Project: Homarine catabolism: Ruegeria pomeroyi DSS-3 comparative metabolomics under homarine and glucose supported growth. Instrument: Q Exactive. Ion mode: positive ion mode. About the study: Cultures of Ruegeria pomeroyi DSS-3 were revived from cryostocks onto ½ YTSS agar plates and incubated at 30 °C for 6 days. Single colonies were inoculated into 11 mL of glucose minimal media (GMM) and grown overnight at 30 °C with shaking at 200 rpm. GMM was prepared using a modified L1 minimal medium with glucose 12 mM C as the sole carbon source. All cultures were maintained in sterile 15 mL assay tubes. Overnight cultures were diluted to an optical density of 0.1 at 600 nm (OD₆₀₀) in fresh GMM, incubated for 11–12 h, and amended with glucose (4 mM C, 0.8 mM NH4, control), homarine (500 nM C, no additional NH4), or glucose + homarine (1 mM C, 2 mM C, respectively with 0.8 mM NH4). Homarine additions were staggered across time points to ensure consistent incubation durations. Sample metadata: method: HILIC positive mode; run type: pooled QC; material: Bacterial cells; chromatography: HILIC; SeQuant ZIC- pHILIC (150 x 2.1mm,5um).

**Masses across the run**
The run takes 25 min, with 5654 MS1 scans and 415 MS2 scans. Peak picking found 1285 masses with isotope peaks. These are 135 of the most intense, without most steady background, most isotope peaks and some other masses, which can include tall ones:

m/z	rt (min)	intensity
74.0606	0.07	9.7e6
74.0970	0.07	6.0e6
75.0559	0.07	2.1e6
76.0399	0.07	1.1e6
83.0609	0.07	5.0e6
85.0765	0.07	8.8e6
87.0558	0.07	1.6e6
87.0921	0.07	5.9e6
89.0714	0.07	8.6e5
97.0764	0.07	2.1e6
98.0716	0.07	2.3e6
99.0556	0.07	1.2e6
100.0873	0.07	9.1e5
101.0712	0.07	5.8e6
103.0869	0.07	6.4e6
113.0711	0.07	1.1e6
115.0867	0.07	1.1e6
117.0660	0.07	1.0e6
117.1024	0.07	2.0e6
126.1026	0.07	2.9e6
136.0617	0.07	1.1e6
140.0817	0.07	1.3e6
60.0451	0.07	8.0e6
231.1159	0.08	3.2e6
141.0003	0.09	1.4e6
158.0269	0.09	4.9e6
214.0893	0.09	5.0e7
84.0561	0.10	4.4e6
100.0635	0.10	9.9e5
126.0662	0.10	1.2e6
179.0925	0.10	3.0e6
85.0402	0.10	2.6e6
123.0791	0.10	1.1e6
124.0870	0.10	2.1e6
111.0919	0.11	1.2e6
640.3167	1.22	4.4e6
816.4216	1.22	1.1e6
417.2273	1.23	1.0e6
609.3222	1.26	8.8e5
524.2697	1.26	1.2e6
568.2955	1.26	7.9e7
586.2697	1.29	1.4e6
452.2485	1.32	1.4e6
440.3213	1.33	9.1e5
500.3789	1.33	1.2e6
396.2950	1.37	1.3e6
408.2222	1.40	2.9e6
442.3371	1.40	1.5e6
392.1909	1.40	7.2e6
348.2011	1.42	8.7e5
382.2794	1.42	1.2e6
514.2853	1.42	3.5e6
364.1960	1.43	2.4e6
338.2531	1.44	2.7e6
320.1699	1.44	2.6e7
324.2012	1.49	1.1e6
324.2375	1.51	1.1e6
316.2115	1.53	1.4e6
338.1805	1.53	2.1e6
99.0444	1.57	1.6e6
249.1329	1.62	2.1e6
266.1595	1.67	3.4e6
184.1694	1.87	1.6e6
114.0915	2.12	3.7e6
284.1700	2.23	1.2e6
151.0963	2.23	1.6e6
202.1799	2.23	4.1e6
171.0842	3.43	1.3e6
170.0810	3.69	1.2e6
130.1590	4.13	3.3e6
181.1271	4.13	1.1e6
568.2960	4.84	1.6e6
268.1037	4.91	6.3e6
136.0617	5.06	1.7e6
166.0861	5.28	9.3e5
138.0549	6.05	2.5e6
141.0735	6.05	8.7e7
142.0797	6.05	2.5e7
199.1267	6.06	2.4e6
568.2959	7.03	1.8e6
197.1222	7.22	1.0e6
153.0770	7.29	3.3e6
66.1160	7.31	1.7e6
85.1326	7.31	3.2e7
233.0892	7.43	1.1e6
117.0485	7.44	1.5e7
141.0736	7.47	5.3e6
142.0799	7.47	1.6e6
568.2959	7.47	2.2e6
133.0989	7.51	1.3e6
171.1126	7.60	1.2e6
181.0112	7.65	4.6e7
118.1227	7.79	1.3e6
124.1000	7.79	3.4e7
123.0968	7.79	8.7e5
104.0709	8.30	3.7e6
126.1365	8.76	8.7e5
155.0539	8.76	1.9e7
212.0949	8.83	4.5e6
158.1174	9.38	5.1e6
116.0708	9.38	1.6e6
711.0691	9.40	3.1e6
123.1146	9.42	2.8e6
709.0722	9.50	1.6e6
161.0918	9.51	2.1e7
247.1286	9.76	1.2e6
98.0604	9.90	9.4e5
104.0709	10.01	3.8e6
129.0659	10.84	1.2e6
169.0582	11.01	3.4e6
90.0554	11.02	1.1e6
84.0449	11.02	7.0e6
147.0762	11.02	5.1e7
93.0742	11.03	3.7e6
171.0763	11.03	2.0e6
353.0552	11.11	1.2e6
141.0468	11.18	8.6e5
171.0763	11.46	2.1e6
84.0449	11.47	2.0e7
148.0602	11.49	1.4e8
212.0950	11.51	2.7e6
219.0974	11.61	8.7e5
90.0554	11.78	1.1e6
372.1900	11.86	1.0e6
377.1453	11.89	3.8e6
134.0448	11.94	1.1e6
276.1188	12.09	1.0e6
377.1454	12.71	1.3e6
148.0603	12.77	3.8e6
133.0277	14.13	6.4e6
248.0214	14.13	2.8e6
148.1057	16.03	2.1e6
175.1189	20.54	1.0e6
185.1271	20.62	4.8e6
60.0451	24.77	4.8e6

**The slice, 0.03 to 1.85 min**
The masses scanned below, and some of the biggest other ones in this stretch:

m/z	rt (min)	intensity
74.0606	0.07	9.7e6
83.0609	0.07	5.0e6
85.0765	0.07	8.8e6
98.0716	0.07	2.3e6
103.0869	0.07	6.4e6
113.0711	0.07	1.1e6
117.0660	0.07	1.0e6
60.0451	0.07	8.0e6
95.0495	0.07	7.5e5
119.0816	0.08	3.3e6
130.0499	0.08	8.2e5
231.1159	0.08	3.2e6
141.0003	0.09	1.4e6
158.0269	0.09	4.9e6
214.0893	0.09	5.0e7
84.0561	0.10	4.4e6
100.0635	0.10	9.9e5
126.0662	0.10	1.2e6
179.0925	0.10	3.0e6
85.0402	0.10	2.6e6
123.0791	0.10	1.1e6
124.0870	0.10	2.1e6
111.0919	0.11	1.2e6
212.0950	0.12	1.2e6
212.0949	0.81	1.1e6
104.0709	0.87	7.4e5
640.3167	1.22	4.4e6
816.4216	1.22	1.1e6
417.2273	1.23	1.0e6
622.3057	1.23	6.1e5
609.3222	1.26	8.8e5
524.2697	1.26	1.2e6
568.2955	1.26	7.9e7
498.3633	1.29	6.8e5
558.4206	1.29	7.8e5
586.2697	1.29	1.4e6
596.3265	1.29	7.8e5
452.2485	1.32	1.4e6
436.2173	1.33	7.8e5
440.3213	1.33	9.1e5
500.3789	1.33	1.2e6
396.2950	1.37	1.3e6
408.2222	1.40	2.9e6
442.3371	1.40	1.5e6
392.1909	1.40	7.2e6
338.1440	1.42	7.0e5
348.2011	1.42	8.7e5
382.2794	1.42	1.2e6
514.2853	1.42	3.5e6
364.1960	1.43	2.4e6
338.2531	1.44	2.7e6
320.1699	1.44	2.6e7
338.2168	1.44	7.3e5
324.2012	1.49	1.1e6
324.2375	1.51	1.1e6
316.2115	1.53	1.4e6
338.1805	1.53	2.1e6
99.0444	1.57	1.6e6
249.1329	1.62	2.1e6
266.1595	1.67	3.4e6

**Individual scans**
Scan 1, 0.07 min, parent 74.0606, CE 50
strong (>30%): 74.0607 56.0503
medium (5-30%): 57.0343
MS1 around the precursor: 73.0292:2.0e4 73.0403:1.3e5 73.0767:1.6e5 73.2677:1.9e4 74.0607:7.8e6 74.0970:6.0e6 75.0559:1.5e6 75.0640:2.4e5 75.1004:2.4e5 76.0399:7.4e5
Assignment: Best ion formula, uncertain: C3H8NO+.
Candidates for C3H7NO [M+H]+, with the chance of each: 0.15 2-aminoprop-2-en-1-ol, C=C(N)CO | 0.11 N-Methylacetamide, CNC(C)=O | 0.09 Propanamide, CCC(N)=O | 0.08 3-aminoprop-2-en-1-ol, NC=CCO | 0.07 Aminoacetone, CC(=O)CN | 0.50 other
Annotated peaks: 56.0503 C3H6N+ | 57.0343 C3H5O+ | 74.0607 precursor

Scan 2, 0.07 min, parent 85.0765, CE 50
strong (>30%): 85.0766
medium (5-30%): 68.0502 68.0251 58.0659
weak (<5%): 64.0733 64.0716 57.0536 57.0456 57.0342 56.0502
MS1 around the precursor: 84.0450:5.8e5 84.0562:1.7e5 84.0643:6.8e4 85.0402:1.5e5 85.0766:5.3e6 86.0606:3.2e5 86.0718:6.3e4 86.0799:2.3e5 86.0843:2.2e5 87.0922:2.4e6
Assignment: Precursor loses NH3 to 68.0502, HCN to 58.0659, C2H4 to 57.0456. By mass alone: 68.0502 C4H6N+.

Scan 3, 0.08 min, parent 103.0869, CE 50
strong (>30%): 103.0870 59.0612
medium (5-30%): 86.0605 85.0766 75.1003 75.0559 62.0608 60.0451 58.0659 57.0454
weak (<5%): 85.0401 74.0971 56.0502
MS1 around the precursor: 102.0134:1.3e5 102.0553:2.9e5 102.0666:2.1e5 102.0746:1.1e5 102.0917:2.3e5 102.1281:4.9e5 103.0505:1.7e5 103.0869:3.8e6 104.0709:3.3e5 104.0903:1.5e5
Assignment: C4H11N2O+; most likely C4H10N2O as [M+H]+. No structure assigned.
Annotated peaks: 56.0502 C3H6N+ | 57.0454 C2H5N2+ | 58.0659 C3H8N+ | 59.0612 C2H7N2+ | 60.0451 C2H6NO+ | 62.0608 C2H8NO+ | 75.0559 C2H7N2O+ | 85.0766 C4H9N2+ | 86.0605 C4H8NO+ | 103.0870 precursor

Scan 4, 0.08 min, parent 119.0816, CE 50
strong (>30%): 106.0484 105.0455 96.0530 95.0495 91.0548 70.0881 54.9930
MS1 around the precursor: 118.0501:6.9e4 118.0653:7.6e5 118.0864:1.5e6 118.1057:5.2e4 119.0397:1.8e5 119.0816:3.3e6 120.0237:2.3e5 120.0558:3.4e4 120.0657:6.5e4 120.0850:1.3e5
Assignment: Best ion formula, uncertain: C4H11N2O2+. This scan alone may not settle the call. Much of the strong signal is not assigned to this ion.

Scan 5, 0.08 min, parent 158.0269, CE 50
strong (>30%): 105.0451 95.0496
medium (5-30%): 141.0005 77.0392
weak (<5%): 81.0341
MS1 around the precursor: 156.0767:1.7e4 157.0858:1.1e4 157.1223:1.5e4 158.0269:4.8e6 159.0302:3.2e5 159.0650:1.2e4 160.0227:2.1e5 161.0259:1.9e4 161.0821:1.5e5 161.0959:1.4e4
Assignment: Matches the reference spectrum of Benzenesulfonamide. Formula C6H7NO2S, ion [M+H]+, structure N=S(=O)(O)c1ccccc1.
Annotated peaks: 77.0392 C6H5+ phenyl | 81.0341 C5H5O+ | 95.0496 C6H7O+ | 141.0005 C6H5O2S+

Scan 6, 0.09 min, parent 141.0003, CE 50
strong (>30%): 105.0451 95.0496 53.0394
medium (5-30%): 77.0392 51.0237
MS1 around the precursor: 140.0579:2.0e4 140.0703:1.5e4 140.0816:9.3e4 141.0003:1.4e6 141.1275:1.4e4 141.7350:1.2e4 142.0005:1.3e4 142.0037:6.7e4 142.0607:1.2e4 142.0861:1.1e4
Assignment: Elutes with scan 5, and the two masses fit one molecule, C6H7NO2S, as [M+H]+ there and [M+H-NH3]+ here. So this ion is probably C6H5O2S+.

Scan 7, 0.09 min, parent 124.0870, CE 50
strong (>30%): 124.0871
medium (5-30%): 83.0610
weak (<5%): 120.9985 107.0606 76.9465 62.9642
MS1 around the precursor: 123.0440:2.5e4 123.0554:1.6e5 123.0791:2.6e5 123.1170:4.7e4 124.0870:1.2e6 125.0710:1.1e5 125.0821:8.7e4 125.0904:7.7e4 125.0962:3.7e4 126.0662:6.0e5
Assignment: Composition C6H10N3+; not identified further.
Annotated peaks: 83.0610 C4H7N2+ | 107.0606 C6H7N2+ | 124.0871 precursor

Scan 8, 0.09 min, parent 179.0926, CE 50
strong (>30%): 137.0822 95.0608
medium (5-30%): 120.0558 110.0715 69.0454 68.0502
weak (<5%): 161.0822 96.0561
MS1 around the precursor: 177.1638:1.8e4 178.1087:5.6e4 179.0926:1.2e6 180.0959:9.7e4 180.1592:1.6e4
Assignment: C8H11N4O+; most likely C8H10N4O as [M+H]+. No structure assigned.
Annotated peaks: 68.0502 C4H6N+ | 69.0454 C3H5N2+ | 95.0608 C5H7N2+ | 110.0715 C5H8N3+ | 120.0558 C6H6N3+ | 137.0822 C6H9N4+ | 161.0822 C8H9N4+

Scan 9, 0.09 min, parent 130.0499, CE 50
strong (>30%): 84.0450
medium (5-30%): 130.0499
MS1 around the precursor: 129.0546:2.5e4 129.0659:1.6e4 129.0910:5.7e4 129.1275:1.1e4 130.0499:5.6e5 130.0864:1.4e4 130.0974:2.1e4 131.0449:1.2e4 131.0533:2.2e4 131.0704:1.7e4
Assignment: C5H8NO3+; most likely C5H7NO3 as [M+H]+. No structure assigned.
Candidates for C5H7NO3 [M+H]+, with the chance of each: 0.38 Pyroglutamic acid, O=C1CCC(C(=O)O)N1 | 0.05 2-methylidene-1,3-oxazolidine-4-carboxylic acid, C=C1NC(C(=O)O)CO1 | 0.04 4-Oxoproline, O=C1CNC(C(=O)O)C1 | 0.53 other
Annotated peaks: 84.0450 C4H6NO+ | 130.0499 precursor

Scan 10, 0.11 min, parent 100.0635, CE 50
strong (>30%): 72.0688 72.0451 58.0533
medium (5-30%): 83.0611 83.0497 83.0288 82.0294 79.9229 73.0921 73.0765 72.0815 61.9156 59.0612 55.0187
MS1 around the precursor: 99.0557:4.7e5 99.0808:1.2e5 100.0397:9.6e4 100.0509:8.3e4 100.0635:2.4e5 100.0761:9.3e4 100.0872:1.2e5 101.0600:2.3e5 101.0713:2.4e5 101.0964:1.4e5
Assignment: Precursor loses CO to 72.0688, C2H2O to 58.0533. By mass alone: 83.0611 C4H7N2+, 72.0451 C3H6NO+. The spectrum may be mixed.

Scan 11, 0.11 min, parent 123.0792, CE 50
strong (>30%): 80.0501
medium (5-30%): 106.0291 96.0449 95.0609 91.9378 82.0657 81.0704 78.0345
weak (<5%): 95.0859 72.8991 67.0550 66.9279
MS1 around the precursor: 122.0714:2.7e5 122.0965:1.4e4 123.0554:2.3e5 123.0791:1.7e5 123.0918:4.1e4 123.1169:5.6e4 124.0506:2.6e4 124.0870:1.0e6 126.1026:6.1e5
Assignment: By mass alone: 95.0609 C5H7N2+, 82.0657 C5H8N+, 81.0704 C6H9+, 80.0501 C5H6N+, 78.0345 C5H4N+. The spectrum may be mixed.

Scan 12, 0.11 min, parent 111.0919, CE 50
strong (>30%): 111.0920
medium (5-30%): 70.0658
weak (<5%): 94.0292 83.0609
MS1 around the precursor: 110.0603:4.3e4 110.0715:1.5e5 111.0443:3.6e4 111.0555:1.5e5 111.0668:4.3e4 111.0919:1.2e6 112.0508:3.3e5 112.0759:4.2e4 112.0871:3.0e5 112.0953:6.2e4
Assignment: Best ion formula, uncertain: C6H11N2+.
Annotated peaks: 70.0658 C4H8N+ | 83.0609 C4H7N2+ | 111.0920 precursor

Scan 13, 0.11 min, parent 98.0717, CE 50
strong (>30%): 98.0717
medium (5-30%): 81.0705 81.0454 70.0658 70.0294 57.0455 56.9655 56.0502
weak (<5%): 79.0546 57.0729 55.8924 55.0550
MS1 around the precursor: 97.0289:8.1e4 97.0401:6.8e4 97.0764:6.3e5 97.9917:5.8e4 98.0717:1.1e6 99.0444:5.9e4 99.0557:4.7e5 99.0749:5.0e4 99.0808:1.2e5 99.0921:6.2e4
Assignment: Precursor loses NH3 to 81.0454. By mass alone: 81.0705 C6H9+, 81.0454 C4H5N2+, 70.0658 C4H8N+. Commonly read as 70.0658 (proline immonium), though other structures fit.

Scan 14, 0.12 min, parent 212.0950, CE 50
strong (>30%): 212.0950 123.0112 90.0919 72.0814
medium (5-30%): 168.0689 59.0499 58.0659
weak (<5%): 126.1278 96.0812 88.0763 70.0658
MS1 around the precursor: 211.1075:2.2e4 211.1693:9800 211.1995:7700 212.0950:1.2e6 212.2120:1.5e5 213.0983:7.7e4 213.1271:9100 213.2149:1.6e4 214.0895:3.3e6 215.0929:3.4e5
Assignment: Composition C7H18NO4S+; not identified further. Likely class: Organic sulfonic acids and derivatives.
Annotated peaks: 58.0659 C3H8N+ | 59.0499 C3H7O+ | 72.0814 C4H10N+ | 88.0763 C4H10NO+ | 90.0919 C4H12NO+ | 96.0812 C6H10N+ | 123.0112 C3H7O3S+ | 168.0689 C5H14NO3S+ | 212.0950 precursor

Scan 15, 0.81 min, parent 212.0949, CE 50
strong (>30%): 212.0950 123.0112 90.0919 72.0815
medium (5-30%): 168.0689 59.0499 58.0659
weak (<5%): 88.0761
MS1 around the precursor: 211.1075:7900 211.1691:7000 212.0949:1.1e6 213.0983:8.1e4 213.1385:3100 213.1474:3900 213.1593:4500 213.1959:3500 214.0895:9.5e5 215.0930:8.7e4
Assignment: Composition C7H18NO4S+; not identified further.
Annotated peaks: 58.0659 C3H8N+ | 59.0499 C3H7O+ | 72.0815 C4H10N+ | 88.0761 C4H10NO+ | 90.0919 C4H12NO+ | 123.0112 C3H7O3S+ | 168.0689 C5H14NO3S+ | 212.0950 precursor

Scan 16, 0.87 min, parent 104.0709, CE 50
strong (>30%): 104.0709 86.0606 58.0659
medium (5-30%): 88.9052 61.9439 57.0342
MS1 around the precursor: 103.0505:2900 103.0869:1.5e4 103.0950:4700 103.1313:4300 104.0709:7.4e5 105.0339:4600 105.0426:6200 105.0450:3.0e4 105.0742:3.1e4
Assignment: Tentatively 3-aminoisobutanoic acid, CC(CN)C(=O)O or a related isomer (C4H9NO2, [M+H]+).
Candidates for C4H9NO2 [M+H]+, with the chance of each: 0.35 3-aminoisobutanoic acid, CC(CN)C(=O)O | 0.65 other
Annotated peaks: 57.0342 C3H5O+ | 58.0659 C3H8N+ | 86.0606 C4H8NO+ | 104.0709 precursor

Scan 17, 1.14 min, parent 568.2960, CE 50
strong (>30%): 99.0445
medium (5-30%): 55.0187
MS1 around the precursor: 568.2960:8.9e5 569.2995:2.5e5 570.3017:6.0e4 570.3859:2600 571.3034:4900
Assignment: C25H46NO13+; most likely C25H42O13 as [M+NH4]+. No structure assigned.
Annotated peaks: 55.0187 C3H3O+ | 99.0445 C5H7O2+

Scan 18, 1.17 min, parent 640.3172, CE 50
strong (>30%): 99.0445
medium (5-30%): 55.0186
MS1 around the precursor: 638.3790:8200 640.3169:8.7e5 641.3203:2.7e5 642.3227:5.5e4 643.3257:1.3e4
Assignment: Best ion formula, uncertain: C28H50NO15+. This scan alone may not settle the call.
Annotated peaks: 55.0186 C3H3O+ | 99.0445 C5H7O2+

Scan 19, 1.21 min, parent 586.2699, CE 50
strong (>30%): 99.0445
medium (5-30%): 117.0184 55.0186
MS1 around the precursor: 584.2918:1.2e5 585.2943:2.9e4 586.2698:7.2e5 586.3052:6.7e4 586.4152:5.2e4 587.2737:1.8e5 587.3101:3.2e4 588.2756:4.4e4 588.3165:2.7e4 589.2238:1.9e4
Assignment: Best ion formula, uncertain: C24H44NO15+.
Annotated peaks: 55.0186 C3H3O+ | 99.0445 C5H7O2+ | 117.0184 C4H5O4+

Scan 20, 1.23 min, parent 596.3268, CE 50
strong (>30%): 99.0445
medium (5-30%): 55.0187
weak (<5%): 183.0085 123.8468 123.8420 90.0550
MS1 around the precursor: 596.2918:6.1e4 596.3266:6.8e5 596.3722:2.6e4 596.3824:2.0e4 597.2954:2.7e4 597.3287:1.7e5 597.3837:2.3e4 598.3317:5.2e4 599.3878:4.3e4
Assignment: Tentative formulas, best first: C27H50NO13+, score 0.68. Top candidate: [M+NH4]+ of C27H46O13. If C27H50NO13+: fragment formulas: 99.0445 C5H7O2+, 55.0187 C3H3O+.

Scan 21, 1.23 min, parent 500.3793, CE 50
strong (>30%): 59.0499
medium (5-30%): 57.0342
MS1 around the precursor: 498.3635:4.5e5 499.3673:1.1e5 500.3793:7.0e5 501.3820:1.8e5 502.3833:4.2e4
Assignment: Tentatively PPG (8), CC(O)COC(C)COC(C)COC(C)COC(C)COC(C)COC(C)COC(C)CO (C24H50O9, [M+NH4]+). Likely class: Organooxygen compounds. This scan alone may not settle the call.
Candidates for C24H50O9 [M+NH4]+, with the chance of each: 0.67 PPG (8), CC(O)COC(C)COC(C)COC(C)COC(C)COC(C)COC(C)COC(C)CO | 0.05 CC(O)COC(C)COC(C)COC(C)COCC(C)OCC(C)OCC(C)OCC(C)O | 0.28 other
Annotated peaks: 57.0342 C3H5O+ | 59.0499 C3H7O+

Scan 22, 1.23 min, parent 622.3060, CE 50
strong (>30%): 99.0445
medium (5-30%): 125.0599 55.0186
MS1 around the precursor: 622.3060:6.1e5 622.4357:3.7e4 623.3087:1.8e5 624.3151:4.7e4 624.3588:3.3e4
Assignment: Tentatively Tetraethylene glycol diacrylate, C=CC(=O)OCCOCCOCCOCCOC(=O)C=C (C14H22O7, [2M+NH4]+). Another ion of the same compound would help confirm this.
Annotated peaks: 55.0186 C3H3O+ | 99.0445 C5H7O2+ | 125.0599 C7H9O2+

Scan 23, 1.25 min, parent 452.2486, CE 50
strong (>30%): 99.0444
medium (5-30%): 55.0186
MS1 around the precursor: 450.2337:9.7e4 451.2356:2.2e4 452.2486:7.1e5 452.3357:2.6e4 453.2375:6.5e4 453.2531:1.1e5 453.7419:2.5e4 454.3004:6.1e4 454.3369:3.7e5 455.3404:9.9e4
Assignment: C20H38NO10+; most likely C20H34O10 as [M+NH4]+. No structure assigned. Likely class: Carboxylic acids and derivatives.
Candidates for C20H34O10 [M+NH4]+, with the chance of each: 0.36 C=CC(=O)OCCOCCOCCOCCOCCOCCOCCOC(=O)C=C | 0.04 C=CC(=O)OC(C)OCCOCCOCCOCCOCCOC(C)OC(=O)C=C | 0.60 other
Annotated peaks: 55.0186 C3H3O+ | 99.0444 C5H7O2+

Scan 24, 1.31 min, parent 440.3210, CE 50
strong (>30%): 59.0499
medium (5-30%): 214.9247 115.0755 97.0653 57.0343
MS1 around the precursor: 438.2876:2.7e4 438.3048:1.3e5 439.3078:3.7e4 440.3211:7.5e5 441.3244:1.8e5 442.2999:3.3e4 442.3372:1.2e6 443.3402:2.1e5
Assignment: Best ion formula, uncertain: C21H46NO8+.
Annotated peaks: 57.0343 C3H5O+ | 59.0499 C3H7O+ | 97.0653 C6H9O+ | 115.0755 C6H11O2+

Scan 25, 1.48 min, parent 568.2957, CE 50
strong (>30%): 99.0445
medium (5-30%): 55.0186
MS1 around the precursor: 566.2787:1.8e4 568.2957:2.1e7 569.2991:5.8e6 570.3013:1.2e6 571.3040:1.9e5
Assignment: C25H46NO13+; most likely C25H42O13 as [M+NH4]+. No structure assigned.
Annotated peaks: 55.0186 C3H3O+ | 99.0445 C5H7O2+

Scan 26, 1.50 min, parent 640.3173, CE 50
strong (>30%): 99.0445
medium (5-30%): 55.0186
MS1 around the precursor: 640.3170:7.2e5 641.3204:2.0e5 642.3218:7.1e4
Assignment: Best ion formula, uncertain: C28H50NO15+. This scan alone may not settle the call.
Annotated peaks: 55.0186 C3H3O+ | 99.0445 C5H7O2+

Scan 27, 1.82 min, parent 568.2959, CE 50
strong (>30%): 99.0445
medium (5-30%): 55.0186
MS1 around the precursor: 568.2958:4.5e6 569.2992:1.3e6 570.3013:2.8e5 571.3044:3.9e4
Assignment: C25H46NO13+; most likely C25H42O13 as [M+NH4]+. No structure assigned.
Annotated peaks: 55.0186 C3H3O+ | 99.0445 C5H7O2+

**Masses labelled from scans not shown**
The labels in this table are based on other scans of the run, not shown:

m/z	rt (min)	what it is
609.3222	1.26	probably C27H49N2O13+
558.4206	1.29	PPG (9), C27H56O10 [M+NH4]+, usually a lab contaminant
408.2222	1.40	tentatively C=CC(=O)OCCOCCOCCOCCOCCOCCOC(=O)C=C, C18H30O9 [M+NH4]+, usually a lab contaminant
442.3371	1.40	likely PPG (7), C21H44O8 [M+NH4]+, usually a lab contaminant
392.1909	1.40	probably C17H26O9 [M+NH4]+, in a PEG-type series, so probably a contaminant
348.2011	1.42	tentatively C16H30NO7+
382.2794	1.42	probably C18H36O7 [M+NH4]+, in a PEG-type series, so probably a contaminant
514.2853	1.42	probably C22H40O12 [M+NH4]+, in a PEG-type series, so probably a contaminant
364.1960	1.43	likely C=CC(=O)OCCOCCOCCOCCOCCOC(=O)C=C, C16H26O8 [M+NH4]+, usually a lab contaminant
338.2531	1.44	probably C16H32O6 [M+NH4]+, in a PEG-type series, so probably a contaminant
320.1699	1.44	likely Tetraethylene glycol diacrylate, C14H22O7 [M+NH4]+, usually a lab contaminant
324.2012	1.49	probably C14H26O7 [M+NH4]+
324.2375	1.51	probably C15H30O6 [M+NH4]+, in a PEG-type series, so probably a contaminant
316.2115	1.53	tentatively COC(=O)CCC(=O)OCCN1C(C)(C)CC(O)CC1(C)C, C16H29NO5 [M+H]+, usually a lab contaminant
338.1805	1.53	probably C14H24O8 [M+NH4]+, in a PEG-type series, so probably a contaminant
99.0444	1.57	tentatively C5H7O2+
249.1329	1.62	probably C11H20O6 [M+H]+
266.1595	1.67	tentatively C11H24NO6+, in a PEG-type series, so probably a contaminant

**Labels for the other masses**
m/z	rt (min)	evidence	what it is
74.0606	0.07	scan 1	tentatively C3H8NO+
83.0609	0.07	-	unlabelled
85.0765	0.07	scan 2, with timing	probably an in-source fragment of the molecule that gives 103.0869 (C4H10N2O)
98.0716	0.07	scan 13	unlabelled
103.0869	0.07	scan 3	probably C4H10N2O [M+H]+
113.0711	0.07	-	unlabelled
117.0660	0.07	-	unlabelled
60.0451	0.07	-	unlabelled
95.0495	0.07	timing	probably an in-source fragment of the molecule that gives 158.0269 (putatively Benzenesulfonamide)
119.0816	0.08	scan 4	tentatively C4H11N2O2+ (the spectrum may be mixed)
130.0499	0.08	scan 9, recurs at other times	probably C5H7NO3 [M+H]+ (perhaps background, or a peak's tail)
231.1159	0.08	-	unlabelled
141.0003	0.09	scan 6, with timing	probably [M+H-NH3]+ of the molecule that gives 158.0269 (putatively Benzenesulfonamide)
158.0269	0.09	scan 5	putatively Benzenesulfonamide, C6H7NO2S [M+H]+
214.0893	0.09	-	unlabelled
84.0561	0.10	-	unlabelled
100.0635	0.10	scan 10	unlabelled
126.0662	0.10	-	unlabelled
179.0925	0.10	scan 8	probably C8H10N4O [M+H]+
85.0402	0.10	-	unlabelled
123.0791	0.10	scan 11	unlabelled
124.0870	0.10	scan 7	C6H10N3+
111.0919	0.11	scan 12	tentatively C6H11N2+
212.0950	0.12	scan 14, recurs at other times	C7H18NO4S+ (perhaps background, or a peak's tail)
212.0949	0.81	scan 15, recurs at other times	C7H18NO4S+ (perhaps background, or a peak's tail)
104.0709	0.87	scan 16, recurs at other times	tentatively 3-aminoisobutanoic acid or an isomer, C4H9NO2 [M+H]+ (perhaps background, or a peak's tail)
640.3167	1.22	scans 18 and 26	tentatively C28H50NO15+
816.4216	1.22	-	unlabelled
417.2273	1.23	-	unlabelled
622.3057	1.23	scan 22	tentatively Tetraethylene glycol diacrylate, C14H22O7 [2M+NH4]+, usually a lab contaminant
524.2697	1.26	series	probably an ethoxylated polymer, in a series with steps of C2H4O
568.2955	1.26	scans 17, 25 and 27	probably C25H42O13 [M+NH4]+, in a PEG-type series, so probably a contaminant
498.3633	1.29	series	probably an ethoxylated polymer, in a series with steps of C2H4O
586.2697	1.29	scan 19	tentatively C24H44NO15+
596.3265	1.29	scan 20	unlabelled
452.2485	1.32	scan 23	probably C20H34O10 [M+NH4]+, in a PEG-type series, so probably a contaminant
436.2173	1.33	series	probably an ethoxylated polymer, in a series with steps of C2H4O
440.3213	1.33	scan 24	tentatively C21H46NO8+, in a PEG-type series, so probably a contaminant
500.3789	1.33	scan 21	tentatively PPG (8), C24H50O9 [M+NH4]+, usually a lab contaminant
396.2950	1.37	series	probably an ethoxylated polymer, in a series with steps of C2H4O
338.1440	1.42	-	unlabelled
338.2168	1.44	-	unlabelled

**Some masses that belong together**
- At 0.07 min, 2 masses probably come from one molecule, C4H10N2O: 103.0869 [M+H]+ and 85.0765 fragment.
- At 0.09 min, 3 masses probably come from one molecule, putatively Benzenesulfonamide (C6H7NO2S): 158.0269 [M+H]+, 141.0003 [M+H-NH3]+ and 95.0495 fragment.